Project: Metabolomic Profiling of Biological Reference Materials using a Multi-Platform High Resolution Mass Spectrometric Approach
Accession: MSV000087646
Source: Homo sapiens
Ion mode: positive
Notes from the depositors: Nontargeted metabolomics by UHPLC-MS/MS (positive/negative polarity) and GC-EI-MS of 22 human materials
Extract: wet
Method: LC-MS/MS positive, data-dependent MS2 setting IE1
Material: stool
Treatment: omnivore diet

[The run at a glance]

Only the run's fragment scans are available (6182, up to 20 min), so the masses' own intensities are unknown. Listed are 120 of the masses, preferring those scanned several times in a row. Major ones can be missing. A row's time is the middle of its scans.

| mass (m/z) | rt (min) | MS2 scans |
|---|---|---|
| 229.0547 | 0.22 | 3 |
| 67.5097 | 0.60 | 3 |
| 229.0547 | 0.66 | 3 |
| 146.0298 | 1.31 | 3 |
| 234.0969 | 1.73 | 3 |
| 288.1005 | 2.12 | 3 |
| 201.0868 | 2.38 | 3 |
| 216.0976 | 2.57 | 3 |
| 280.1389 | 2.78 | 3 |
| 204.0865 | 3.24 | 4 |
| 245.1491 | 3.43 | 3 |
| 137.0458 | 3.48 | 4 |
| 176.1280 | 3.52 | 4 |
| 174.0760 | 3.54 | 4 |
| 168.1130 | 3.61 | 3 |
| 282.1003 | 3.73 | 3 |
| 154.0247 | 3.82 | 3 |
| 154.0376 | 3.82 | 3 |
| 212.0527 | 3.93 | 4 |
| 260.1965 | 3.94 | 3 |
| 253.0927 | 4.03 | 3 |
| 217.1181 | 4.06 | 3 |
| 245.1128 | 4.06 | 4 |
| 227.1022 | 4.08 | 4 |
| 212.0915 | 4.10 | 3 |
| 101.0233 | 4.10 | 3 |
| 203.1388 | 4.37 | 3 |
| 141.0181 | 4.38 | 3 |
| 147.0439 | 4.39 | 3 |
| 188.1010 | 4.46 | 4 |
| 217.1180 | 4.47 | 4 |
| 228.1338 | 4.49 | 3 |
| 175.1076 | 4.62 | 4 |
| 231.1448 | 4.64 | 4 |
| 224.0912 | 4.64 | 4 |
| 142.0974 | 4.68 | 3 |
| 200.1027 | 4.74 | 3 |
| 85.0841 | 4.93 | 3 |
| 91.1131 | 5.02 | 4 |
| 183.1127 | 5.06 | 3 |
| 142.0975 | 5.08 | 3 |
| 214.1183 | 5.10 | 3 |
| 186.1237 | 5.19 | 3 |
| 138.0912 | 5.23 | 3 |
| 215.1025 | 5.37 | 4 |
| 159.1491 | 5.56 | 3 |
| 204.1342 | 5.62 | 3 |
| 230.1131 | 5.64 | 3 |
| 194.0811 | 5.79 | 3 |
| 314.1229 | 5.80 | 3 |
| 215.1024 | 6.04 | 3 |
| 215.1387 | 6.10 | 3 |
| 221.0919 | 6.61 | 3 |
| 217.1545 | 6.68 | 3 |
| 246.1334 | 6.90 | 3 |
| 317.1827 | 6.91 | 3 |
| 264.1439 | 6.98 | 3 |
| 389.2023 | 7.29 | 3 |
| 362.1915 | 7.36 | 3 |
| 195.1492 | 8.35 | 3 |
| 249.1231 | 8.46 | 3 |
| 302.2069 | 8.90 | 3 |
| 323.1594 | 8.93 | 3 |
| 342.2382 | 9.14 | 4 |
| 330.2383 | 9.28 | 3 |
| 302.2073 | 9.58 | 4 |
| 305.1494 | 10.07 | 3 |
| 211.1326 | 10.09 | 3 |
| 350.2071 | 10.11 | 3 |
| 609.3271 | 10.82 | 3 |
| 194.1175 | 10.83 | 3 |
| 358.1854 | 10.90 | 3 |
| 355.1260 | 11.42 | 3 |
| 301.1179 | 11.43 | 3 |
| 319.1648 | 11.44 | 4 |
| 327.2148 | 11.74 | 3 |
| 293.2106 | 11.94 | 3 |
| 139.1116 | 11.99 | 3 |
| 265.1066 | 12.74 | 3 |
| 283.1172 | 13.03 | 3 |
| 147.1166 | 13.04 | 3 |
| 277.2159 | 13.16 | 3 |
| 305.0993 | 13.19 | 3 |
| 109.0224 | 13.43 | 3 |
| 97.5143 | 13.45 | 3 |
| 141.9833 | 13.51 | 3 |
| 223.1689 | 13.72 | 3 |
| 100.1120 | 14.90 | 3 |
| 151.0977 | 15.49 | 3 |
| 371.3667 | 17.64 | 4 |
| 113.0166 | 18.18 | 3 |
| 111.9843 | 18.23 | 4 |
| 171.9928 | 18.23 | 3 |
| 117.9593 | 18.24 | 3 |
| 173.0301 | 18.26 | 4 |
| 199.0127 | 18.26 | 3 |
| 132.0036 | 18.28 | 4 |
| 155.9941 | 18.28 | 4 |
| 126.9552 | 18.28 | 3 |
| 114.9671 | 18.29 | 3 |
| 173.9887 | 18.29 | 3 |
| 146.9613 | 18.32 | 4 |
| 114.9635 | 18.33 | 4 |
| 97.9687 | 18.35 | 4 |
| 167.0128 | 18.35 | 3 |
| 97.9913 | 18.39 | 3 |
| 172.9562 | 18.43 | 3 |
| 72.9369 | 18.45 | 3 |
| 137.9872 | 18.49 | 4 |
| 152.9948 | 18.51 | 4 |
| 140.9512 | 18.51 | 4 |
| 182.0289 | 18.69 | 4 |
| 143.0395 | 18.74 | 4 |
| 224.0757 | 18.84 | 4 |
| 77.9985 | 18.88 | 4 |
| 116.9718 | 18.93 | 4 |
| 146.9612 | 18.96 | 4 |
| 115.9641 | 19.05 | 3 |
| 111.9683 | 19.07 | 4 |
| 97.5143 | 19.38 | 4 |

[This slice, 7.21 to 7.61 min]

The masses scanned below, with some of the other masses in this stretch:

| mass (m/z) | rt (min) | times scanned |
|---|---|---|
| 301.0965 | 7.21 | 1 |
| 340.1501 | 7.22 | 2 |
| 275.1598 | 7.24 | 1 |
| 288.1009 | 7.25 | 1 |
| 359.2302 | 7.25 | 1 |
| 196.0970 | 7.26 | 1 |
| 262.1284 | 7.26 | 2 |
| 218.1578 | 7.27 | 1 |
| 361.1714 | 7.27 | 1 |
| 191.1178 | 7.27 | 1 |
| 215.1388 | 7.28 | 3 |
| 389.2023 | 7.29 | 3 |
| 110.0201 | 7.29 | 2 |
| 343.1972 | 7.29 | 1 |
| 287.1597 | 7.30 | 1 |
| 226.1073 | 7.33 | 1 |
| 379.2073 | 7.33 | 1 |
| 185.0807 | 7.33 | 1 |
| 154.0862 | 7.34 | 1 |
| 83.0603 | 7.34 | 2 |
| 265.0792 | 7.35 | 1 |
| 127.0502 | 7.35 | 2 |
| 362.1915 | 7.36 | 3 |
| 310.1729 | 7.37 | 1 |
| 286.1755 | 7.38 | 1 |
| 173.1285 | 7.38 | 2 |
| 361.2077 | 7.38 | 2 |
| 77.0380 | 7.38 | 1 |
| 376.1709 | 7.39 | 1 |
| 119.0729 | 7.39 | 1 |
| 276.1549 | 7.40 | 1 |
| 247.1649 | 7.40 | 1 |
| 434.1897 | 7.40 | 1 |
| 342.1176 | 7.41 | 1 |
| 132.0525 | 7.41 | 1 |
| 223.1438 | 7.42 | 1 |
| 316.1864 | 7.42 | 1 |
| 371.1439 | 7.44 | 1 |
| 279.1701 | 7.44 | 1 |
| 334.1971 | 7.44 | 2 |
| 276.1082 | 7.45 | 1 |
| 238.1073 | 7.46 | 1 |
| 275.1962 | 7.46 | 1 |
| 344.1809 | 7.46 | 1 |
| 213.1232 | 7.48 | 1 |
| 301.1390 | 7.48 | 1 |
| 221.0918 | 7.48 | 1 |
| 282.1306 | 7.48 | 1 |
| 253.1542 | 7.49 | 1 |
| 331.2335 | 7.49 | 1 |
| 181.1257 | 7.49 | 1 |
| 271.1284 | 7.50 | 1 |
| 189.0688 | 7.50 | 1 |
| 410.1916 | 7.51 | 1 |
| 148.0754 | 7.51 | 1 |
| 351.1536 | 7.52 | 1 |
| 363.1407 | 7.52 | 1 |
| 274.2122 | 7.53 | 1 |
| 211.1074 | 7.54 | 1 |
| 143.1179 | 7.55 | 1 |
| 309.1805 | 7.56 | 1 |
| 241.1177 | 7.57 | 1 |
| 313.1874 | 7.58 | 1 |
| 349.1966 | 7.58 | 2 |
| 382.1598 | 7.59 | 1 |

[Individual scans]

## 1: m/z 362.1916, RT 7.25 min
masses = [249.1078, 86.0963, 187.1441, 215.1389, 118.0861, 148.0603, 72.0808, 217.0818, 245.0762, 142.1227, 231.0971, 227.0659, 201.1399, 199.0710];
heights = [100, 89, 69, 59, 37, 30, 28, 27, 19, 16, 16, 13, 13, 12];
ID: Ion C15H28N3O7+, likely [M+H]+ of C15H27N3O7; structure open.
Possible structures for C15H27N3O7 [M+H]+ (probability):
  Leu-Thr-Glu, CC(C)CC(N)C(=O)NC(C(=O)NC(CCC(=O)O)C(=O)O)C(C)O, p=0.12
  Ile-Thr-Glu, CCC(C)C(N)C(=O)NC(C(=O)NC(CCC(=O)O)C(=O)O)C(C)O, p=0.09
  something else, p=0.79
Peak formulas, by exact mass:
  249.1078 C9H17N2O6+
  245.0762 C9H13N2O6+
  231.0971 C9H15N2O5+
  217.0818 C8H13N2O5+
  215.1389 C10H19N2O3+
  199.0710 C8H11N2O4+
  187.1441 C9H19N2O2+
  148.0603 C5H10NO4+
  142.1227 C8H16NO+
  118.0861 C5H12NO2+
  86.0963 C5H12N+
  72.0808 C4H10N+

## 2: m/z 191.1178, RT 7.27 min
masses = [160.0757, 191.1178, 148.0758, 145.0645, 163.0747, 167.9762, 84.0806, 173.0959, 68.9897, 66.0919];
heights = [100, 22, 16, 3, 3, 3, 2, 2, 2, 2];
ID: [M+H]+ of C11H14N2O, probably N-Methylserotonin, CNCCc1c[nH]c2ccc(O)cc12. Class: Indoles and derivatives.
Possible structures for C11H14N2O [M+H]+ (probability):
  N-Methylserotonin, CNCCc1c[nH]c2ccc(O)cc12, p=0.76
  something else, p=0.24
Peak formulas, by exact mass:
  191.1178 precursor
  160.0757 C10H10NO+
  148.0758 C9H10NO+

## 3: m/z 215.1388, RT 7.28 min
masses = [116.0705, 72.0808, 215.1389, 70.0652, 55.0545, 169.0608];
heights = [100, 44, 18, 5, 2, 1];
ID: C10H18N2O3, seen as [M+H]+. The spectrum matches Valylproline, CC(C)C(N)C(=O)N1CCCC1C(=O)O (MSI level 2). Class: Organic acids and derivatives / Carboxylic acids and derivatives.
Peak formulas, by exact mass:
  215.1389 precursor
  116.0705 C5H10NO2+ from *N1CCCC1C(=O)O
  72.0808 C4H10N+ valine immonium
  70.0652 C4H8N+ pyrrolinium (proline/pyrrolidine immonium)
  55.0545 C4H7+

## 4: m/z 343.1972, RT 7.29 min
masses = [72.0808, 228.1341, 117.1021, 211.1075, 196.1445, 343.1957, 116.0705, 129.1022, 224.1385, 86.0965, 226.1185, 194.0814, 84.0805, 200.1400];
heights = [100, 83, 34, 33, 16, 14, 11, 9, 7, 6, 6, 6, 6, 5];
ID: Tentatively Val-Gln-Pro, CC(C)C(N)C(=O)NC(CCC(N)=O)C(=O)N1CCCC1C(=O)O or a related isomer (C15H26N4O5, [M+H]+). Class: Carboxylic acids and derivatives.
Peak formulas, by exact mass:
  343.1957 precursor
  228.1341 C10H18N3O3+
  226.1185 C10H16N3O3+
  224.1385 C11H18N3O2+
  211.1075 C10H15N2O3+
  200.1400 C9H18N3O2+
  196.1445 C10H18N3O+
  194.0814 C10H12NO3+
  129.1022 C6H13N2O+
  117.1021 C5H13N2O+
  116.0705 C5H10NO2+
  86.0965 C5H12N+
  84.0805 C5H10N+
  72.0808 C4H10N+

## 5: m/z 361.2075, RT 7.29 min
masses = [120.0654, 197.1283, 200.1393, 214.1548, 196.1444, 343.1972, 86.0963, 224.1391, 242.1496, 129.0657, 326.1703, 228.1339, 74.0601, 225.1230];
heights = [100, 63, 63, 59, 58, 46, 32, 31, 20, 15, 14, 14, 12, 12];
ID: Ion C15H29N4O6+, likely [M+H]+ of C15H28N4O6; structure open.
Possible structures for C15H28N4O6 [M+H]+ (probability):
  Gln-Leu-Thr, CC(C)CC(NC(=O)C(N)CCC(N)=O)C(=O)NC(C(=O)O)C(C)O, p=0.11
  Gln-Ile-Thr, CCC(C)C(NC(=O)C(N)CCC(N)=O)C(=O)NC(C(=O)O)C(C)O, p=0.08
  something else, p=0.81
Peak formulas, by exact mass:
  343.1972 C15H27N4O5+
  326.1703 C15H24N3O5+
  242.1496 C11H20N3O3+
  228.1339 C10H18N3O3+
  225.1230 C11H17N2O3+
  224.1391 C11H18N3O2+
  214.1548 C10H20N3O2+
  200.1393 C9H18N3O2+
  197.1283 C10H17N2O2+
  196.1444 C10H18N3O+
  129.0657 C5H9N2O2+
  120.0654 C4H10NO3+
  86.0963 C5H12N+
  74.0601 C3H8NO+

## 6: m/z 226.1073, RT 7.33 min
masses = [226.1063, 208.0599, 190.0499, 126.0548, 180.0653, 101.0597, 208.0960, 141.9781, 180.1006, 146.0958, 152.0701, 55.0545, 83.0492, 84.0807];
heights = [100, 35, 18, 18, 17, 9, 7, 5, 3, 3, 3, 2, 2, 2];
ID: Ion C11H16NO4+, likely [M+H]+ of C11H15NO4; structure open.

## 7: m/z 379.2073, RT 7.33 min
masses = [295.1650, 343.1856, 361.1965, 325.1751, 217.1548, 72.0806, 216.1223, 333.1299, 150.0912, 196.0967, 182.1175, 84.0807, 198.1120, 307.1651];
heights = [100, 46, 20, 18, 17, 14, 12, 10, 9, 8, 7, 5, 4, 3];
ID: Ion C16H31N2O8+, likely [M+H]+ of C16H30N2O8; structure open. Class: Carboxylic acids and derivatives.
Possible structures for C16H30N2O8 [M+H]+ (probability):
  CC(C)C(NC(=O)C(NCC(=O)C(O)C(O)C(O)CO)C(C)C)C(=O)O (in silico), p=0.15
  CC(C)C(NC(=O)C(NCC1(O)OCC(O)C(O)C1O)C(C)C)C(=O)O (in silico), p=0.04
  something else, p=0.81
Peak formulas, by exact mass:
  361.1965 C16H29N2O7+
  343.1856 C16H27N2O6+
  325.1751 C16H25N2O5+
  295.1650 C15H23N2O4+
  217.1548 C10H21N2O3+
  216.1223 C10H18NO4+
  196.0967 C10H14NO3+
  182.1175 C10H16NO2+
  150.0912 C9H12NO+
  84.0807 C5H10N+
  72.0806 C4H10N+

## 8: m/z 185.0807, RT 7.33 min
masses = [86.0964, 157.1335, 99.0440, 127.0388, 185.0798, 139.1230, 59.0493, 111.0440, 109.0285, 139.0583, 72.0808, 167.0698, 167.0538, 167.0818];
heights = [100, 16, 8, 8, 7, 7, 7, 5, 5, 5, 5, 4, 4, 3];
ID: Fragments with one fitting formula: 127.0388 C6H7O3+, 111.0440 C6H7O2+, 99.0440 C5H7O2+, 59.0493 C3H7O+.

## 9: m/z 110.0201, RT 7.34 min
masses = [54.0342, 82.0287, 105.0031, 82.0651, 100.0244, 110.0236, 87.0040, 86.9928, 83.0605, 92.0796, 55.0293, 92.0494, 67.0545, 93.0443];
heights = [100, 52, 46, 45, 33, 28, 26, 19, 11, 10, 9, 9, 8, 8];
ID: Likely inorganic or metal-containing ion. This scan alone may not settle the call.

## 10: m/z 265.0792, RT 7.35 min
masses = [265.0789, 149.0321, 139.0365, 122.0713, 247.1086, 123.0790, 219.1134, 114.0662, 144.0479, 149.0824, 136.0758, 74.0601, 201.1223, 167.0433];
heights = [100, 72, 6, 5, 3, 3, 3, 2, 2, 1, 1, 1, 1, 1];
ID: [M+Na]+ of C10H14N2O5, probably Thymidine, Cc1cn(C2CC(O)C(CO)O2)c(=O)[nH]c1=O. Class: Pyrimidine nucleosides.
Possible structures for C10H14N2O5 [M+Na]+ (probability):
  Thymidine, Cc1cn(C2CC(O)C(CO)O2)c(=O)[nH]c1=O, p=0.75
  something else, p=0.25
Peak formulas, by exact mass:
  265.0789 precursor
  149.0321 C5H6N2NaO2+
  139.0365 C5H8NaO3+

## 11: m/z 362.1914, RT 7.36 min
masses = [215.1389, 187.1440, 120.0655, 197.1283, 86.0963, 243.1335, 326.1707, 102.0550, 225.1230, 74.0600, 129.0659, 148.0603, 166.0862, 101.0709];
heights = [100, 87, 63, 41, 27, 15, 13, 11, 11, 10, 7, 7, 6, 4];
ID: Ion C15H28N3O7+, likely [M+H]+ of C15H27N3O7; structure open. Class: Polypeptides.
Possible structures for C15H27N3O7 [M+H]+ (probability):
  Leu-Thr-Glu, CC(C)CC(N)C(=O)NC(C(=O)NC(CCC(=O)O)C(=O)O)C(C)O, p=0.12
  Ile-Thr-Glu, CCC(C)C(N)C(=O)NC(C(=O)NC(CCC(=O)O)C(=O)O)C(C)O, p=0.09
  something else, p=0.79
Peak formulas, by exact mass:
  326.1707 C15H24N3O5+
  243.1335 C11H19N2O4+
  225.1230 C11H17N2O3+
  215.1389 C10H19N2O3+
  197.1283 C10H17N2O2+
  187.1440 C9H19N2O2+
  166.0862 C9H12NO2+
  148.0603 C5H10NO4+
  129.0659 C5H9N2O2+
  120.0655 C4H10NO3+
  102.0550 C4H8NO2+
  101.0709 C4H9N2O+
  86.0963 C5H12N+
  74.0600 C3H8NO+

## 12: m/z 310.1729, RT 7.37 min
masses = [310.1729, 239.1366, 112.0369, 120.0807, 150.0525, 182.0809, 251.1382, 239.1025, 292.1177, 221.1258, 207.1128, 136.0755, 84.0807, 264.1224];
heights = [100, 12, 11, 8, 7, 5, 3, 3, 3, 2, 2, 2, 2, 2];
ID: Ion formula probably C13H25N3NaO4+. This scan alone may not settle the call.
Possible structures for C13H25N3O4 [M+Na]+ (probability):
  Val-Val-Ala, CC(NC(=O)C(NC(=O)C(N)C(C)C)C(C)C)C(=O)O, p=0.35
  something else, p=0.65
Peak formulas, by exact mass:
  310.1729 precursor
  251.1382 C13H19N2O3+
  239.1366 C10H20N2NaO3+
  221.1258 C10H18N2NaO2+
  207.1128 C11H15N2O2+
  182.0809 C9H12NO3+
  150.0525 C6H9NNaO2+
  136.0755 C8H10NO+
  120.0807 C8H10N+
  112.0369 C3H7NNaO2+
  84.0807 C5H10N+

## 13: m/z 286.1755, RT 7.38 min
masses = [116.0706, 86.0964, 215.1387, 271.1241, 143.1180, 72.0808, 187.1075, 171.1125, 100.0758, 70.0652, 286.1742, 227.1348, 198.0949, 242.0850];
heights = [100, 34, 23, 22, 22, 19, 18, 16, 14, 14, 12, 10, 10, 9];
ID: Ion C13H24N3O4+, likely [M+H]+ of C13H23N3O4; structure open.
Peak formulas, by exact mass:
  286.1742 precursor
  215.1387 C10H19N2O3+
  187.1075 C8H15N2O3+
  171.1125 C8H15N2O2+
  143.1180 C7H15N2O+
  116.0706 C5H10NO2+
  100.0758 C5H10NO+
  86.0964 C5H12N+
  72.0808 C4H10N+
  70.0652 C4H8N+

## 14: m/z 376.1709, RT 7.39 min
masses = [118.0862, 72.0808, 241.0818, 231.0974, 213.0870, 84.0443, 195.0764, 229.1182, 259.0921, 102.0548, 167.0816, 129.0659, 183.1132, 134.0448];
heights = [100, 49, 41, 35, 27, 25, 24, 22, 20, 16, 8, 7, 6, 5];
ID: Tentatively Glu-Glu-Val, CC(C)C(NC(=O)C(CCC(=O)O)NC(=O)C(N)CCC(=O)O)C(=O)O or a related isomer (C15H25N3O8, [M+H]+). Class: Polypeptides.
Peak formulas, by exact mass:
  259.0921 C10H15N2O6+
  241.0818 C10H13N2O5+
  231.0974 C9H15N2O5+
  229.1182 C10H17N2O4+
  213.0870 C9H13N2O4+
  195.0764 C9H11N2O3+
  183.1132 C9H15N2O2+
  167.0816 C8H11N2O2+
  134.0448 C4H8NO4+
  129.0659 C5H9N2O2+
  118.0862 C5H12NO2+
  102.0548 C4H8NO2+
  84.0443 C4H6NO+
  72.0808 C4H10N+

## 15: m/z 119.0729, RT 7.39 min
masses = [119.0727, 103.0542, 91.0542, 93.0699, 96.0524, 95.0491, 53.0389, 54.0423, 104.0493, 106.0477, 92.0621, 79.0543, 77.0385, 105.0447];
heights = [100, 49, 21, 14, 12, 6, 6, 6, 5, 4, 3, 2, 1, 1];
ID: Fragments with one fitting formula: 104.0493 C7H6N+, 103.0542 C8H7+, 91.0542 C7H7+, 53.0389 C4H5+. Possible markers: 91.0542 (benzyl or tropylium).

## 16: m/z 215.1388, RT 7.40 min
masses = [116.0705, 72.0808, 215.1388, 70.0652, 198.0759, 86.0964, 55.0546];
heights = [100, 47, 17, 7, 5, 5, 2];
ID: Putatively Valylproline (C10H18N2O3, [M+H]+): C(C)(C)C(N)C(=O)N1CCCC1C(=O)O Stereochemistry is not determined. Belongs to Organic acids and derivatives / Carboxylic acids and derivatives.
Peak formulas, by exact mass:
  215.1388 precursor
  116.0705 C5H10NO2+ from *N1CCCC1C(=O)O
  86.0964 C5H12N+
  72.0808 C4H10N+ valine immonium
  70.0652 C4H8N+ pyrrolinium (proline/pyrrolidine immonium)
  55.0546 C4H7+

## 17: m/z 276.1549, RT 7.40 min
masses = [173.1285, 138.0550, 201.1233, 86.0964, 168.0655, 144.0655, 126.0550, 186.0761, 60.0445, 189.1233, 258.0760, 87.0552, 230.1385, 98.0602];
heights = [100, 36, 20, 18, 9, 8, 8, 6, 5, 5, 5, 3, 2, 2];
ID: Ion C11H22N3O5+, likely [M+H]+ of C11H21N3O5; structure open.
Peak formulas, by exact mass:
  201.1233 C9H17N2O3+
  189.1233 C8H17N2O3+
  186.0761 C8H12NO4+
  173.1285 C8H17N2O2+
  168.0655 C8H10NO3+
  144.0655 C6H10NO3+
  138.0550 C7H8NO2+
  126.0550 C6H8NO2+
  86.0964 C5H12N+
  60.0445 C2H6NO+

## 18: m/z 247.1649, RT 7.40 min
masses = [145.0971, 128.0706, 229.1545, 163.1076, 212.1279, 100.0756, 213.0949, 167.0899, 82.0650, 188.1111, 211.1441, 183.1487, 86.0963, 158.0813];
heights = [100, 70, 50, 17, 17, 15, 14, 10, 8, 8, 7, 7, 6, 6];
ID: Ion C11H23N2O4+, likely [M+H]+ of C11H22N2O4; structure open.
Peak formulas, by exact mass:
  229.1545 C11H21N2O3+
  212.1279 C11H18NO3+
  211.1441 C11H19N2O2+
  183.1487 C10H19N2O+
  163.1076 C6H15N2O3+
  158.0813 C7H12NO3+
  145.0971 C6H13N2O2+
  128.0706 C6H10NO2+
  100.0756 C5H10NO+
  86.0963 C5H12N+
  82.0650 C5H8N+

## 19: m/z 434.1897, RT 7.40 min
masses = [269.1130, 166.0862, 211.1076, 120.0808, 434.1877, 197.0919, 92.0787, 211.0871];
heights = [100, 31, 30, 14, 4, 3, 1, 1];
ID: Ion formula probably C21H28N3O7+.
Peak formulas, by exact mass:
  434.1877 precursor
  269.1130 C12H17N2O5+
  211.1076 C10H15N2O3+
  166.0862 C9H12NO2+
  120.0808 C8H10N+

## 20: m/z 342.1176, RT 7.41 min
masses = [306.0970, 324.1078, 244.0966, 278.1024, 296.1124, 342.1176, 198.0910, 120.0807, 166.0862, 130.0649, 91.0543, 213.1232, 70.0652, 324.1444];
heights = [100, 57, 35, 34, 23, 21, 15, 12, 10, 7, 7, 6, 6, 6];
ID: Level 3: related to the [M+H]+ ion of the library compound, O=CC(NC(Cc1ccccc1)C(=O)O)C(O)C(O)C(O)CO, with +O -H2 (+13.9793 Da). That gives C15H19NO8 ([M+H]+). The scaffold is a hypothesis.
Peak formulas, by exact mass:
  342.1176 precursor
  324.1078 C15H18NO7+
  306.0970 C15H16NO6+
  296.1124 C14H18NO6+
  278.1024 C14H16NO5+
  244.0966 C14H14NO3+
  198.0910 C13H12NO+
  166.0862 C9H12NO2+
  130.0649 C9H8N+
  120.0807 C8H10N+
  91.0543 C7H7+

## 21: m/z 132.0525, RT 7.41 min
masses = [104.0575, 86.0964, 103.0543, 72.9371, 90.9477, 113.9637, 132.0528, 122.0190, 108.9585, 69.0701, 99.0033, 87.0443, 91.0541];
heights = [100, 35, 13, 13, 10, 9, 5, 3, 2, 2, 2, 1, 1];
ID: Mass differences fit CO to 104.0575.

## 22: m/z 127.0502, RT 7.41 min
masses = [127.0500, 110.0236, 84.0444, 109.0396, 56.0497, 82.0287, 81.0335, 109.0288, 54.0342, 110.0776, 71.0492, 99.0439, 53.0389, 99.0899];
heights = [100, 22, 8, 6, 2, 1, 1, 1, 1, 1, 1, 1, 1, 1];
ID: Putatively Thymine (C5H6N2O2, [M+H]+): Cc1cnc(O)nc1O Regioisomers cannot be ruled out by MS2. Belongs to Organoheterocyclic compounds / Diazines.
Peak formulas, by exact mass:
  127.0500 precursor
  110.0236 C5H4NO2+
  109.0396 C5H5N2O+
  84.0444 C4H6NO+
  82.0287 C4H4NO+
  56.0497 C3H6N+
  54.0342 C3H4N+

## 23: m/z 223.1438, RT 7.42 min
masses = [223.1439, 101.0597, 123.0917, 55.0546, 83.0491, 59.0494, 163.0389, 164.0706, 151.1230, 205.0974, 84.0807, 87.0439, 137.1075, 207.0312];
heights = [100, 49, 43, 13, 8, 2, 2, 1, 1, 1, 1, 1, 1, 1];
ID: Ion formula probably C12H19N2O2+.
Peak formulas, by exact mass:
  223.1439 precursor
  123.0917 C7H11N2+
  101.0597 C5H9O2+
  83.0491 C5H7O+
  59.0494 C3H7O+
  55.0546 C4H7+

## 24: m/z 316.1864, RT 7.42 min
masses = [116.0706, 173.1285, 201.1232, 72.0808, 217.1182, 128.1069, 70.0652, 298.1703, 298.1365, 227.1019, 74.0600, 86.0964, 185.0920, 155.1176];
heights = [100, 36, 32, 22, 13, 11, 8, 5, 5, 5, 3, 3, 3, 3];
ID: Tentatively Thr-Val-Pro, CC(C)C(NC(=O)C(N)C(C)O)C(=O)N1CCCC1C(=O)O or a related isomer (C14H25N3O5, [M+H]+). Class: Carboxylic acids and derivatives.
Possible structures for C14H25N3O5 [M+H]+ (probability):
  Thr-Val-Pro, CC(C)C(NC(=O)C(N)C(C)O)C(=O)N1CCCC1C(=O)O, p=0.24
  Val-Thr-Pro, CC(C)C(N)C(=O)NC(C(=O)N1CCCC1C(=O)O)C(C)O, p=0.09
  something else, p=0.67
Peak formulas, by exact mass:
  227.1019 C10H15N2O4+
  217.1182 C9H17N2O4+
  201.1232 C9H17N2O3+
  173.1285 C8H17N2O2+
  128.1069 C7H14NO+
  116.0706 C5H10NO2+
  72.0808 C4H10N+
  70.0652 C4H8N+

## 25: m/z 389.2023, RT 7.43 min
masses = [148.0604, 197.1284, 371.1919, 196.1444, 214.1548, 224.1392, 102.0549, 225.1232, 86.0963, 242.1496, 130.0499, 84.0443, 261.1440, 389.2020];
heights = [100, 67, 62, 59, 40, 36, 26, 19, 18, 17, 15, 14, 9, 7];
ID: Tentatively Gln-Leu-Glu, CC(C)CC(NC(=O)C(N)CCC(N)=O)C(=O)NC(CCC(=O)O)C(=O)O or a related isomer (C16H28N4O7, [M+H]+).
Possible structures for C16H28N4O7 [M+H]+ (probability):
  Gln-Leu-Glu, CC(C)CC(NC(=O)C(N)CCC(N)=O)C(=O)NC(CCC(=O)O)C(=O)O, p=0.41
  Gln-Ile-Glu, CCC(C)C(NC(=O)C(N)CCC(N)=O)C(=O)NC(CCC(=O)O)C(=O)O, p=0.04
  something else, p=0.55
Peak formulas, by exact mass:
  389.2020 precursor
  371.1919 C16H27N4O6+
  261.1440 C11H21N2O5+
  242.1496 C11H20N3O3+
  225.1232 C11H17N2O3+
  224.1392 C11H18N3O2+
  214.1548 C10H20N3O2+
  197.1284 C10H17N2O2+
  196.1444 C10H18N3O+
  148.0604 C5H10NO4+
  130.0499 C5H8NO3+
  102.0549 C4H8NO2+
  86.0963 C5H12N+
  84.0443 C4H6NO+

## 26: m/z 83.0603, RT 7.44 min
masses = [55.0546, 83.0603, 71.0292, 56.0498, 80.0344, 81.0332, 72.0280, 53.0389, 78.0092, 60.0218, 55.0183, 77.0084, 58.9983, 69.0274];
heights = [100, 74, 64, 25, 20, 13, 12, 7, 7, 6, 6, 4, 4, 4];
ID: Ion C4H7N2+, likely [M+H]+ of C4H6N2; structure open.

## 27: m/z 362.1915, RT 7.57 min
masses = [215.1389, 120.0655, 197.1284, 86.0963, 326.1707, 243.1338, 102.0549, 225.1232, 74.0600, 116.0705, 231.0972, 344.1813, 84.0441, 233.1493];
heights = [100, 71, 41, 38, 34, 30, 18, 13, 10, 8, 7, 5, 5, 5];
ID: Ion C15H28N3O7+, likely [M+H]+ of C15H27N3O7; structure open. Class: Polypeptides.
Possible structures for C15H27N3O7 [M+H]+ (probability):
  Ile-Glu-Thr, CCC(C)C(N)C(=O)NC(CCC(=O)O)C(=O)NC(C(=O)O)C(C)O, p=0.25
  Leu-Glu-Thr, CC(C)CC(N)C(=O)NC(CCC(=O)O)C(=O)NC(C(=O)O)C(C)O, p=0.05
  something else, p=0.70
Peak formulas, by exact mass:
  344.1813 C15H26N3O6+
  326.1707 C15H24N3O5+
  243.1338 C11H19N2O4+
  233.1493 C10H21N2O4+
  231.0972 C9H15N2O5+
  225.1232 C11H17N2O3+
  215.1389 C10H19N2O3+
  197.1284 C10H17N2O2+
  120.0655 C4H10NO3+
  116.0705 C5H10NO2+
  102.0549 C4H8NO2+
  86.0963 C5H12N+
  84.0441 C4H6NO+
  74.0600 C3H8NO+

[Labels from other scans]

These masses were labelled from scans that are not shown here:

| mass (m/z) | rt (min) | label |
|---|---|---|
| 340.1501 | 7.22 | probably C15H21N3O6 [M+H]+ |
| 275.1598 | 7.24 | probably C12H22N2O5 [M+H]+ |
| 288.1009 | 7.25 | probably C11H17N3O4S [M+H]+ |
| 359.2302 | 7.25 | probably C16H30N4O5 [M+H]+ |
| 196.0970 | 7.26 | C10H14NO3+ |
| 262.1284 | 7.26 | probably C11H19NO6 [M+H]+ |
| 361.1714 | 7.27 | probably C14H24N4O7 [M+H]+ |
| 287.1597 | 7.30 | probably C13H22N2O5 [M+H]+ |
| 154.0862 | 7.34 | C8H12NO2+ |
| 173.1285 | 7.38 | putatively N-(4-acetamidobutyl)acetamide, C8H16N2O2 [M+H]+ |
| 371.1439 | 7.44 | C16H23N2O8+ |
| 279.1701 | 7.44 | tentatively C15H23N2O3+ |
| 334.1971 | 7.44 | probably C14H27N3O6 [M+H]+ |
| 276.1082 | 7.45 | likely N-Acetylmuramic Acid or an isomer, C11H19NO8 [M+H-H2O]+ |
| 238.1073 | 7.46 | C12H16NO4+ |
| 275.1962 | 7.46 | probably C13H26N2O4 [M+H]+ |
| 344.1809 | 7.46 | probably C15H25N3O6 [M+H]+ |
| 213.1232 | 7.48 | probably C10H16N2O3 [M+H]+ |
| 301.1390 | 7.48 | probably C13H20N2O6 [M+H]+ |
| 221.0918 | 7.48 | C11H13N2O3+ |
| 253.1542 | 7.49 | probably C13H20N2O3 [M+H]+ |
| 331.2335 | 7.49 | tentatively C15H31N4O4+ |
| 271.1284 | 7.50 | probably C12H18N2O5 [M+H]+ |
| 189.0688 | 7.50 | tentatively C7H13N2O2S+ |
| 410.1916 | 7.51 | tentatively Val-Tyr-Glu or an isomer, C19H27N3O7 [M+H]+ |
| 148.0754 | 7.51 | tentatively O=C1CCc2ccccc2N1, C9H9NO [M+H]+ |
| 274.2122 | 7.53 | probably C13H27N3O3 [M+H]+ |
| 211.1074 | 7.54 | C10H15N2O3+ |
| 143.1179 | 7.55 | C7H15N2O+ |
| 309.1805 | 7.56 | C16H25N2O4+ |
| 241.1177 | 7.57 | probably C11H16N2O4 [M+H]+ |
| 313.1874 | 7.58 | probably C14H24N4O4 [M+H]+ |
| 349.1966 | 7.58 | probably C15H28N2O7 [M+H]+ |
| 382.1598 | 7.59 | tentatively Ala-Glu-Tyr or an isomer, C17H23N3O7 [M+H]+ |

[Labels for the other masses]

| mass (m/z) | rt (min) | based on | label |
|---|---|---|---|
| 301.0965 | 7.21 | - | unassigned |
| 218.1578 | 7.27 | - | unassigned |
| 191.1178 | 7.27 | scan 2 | likely N-Methylserotonin, C11H14N2O [M+H]+ |
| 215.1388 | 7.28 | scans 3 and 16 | putatively Valylproline, C10H18N2O3 [M+H]+ |
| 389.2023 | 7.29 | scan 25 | tentatively Gln-Leu-Glu or an isomer, C16H28N4O7 [M+H]+ |
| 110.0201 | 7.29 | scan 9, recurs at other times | probably an inorganic or metal-containing ion (perhaps background, or a peak's tail) |
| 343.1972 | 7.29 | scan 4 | tentatively Val-Gln-Pro or an isomer, C15H26N4O5 [M+H]+ |
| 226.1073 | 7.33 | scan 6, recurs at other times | probably C11H15NO4 [M+H]+ (perhaps background, or a peak's tail) |
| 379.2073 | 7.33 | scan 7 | probably C16H30N2O8 [M+H]+ |
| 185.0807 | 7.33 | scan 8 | unassigned |
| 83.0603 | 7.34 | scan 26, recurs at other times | probably C4H6N2 [M+H]+ (perhaps background, or a peak's tail) |
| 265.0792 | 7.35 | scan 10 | likely Thymidine, C10H14N2O5 [M+Na]+ |
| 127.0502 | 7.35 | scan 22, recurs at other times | putatively Thymine, C5H6N2O2 [M+H]+ (perhaps background, or a peak's tail) |
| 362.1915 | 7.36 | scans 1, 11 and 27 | probably C15H27N3O7 [M+H]+ |
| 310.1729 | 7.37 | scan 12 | tentatively C13H25N3NaO4+ |
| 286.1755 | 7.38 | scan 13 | probably C13H23N3O4 [M+H]+ |
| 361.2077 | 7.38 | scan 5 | probably C15H28N4O6 [M+H]+ |
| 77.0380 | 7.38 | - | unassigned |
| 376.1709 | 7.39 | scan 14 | tentatively Glu-Glu-Val or an isomer, C15H25N3O8 [M+H]+ |
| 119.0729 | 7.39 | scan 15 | unassigned |
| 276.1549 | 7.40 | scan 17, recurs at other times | probably C11H21N3O5 [M+H]+ (perhaps background, or a peak's tail) |
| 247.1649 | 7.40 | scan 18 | probably C11H22N2O4 [M+H]+ |
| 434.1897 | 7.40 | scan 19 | tentatively C21H28N3O7+ |
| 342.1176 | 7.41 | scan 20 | probably C15H19NO8 [M+H]+ |
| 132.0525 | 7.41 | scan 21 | unassigned |
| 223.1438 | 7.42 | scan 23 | tentatively C12H19N2O2+ |
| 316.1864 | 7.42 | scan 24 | tentatively Thr-Val-Pro or an isomer, C14H25N3O5 [M+H]+ |
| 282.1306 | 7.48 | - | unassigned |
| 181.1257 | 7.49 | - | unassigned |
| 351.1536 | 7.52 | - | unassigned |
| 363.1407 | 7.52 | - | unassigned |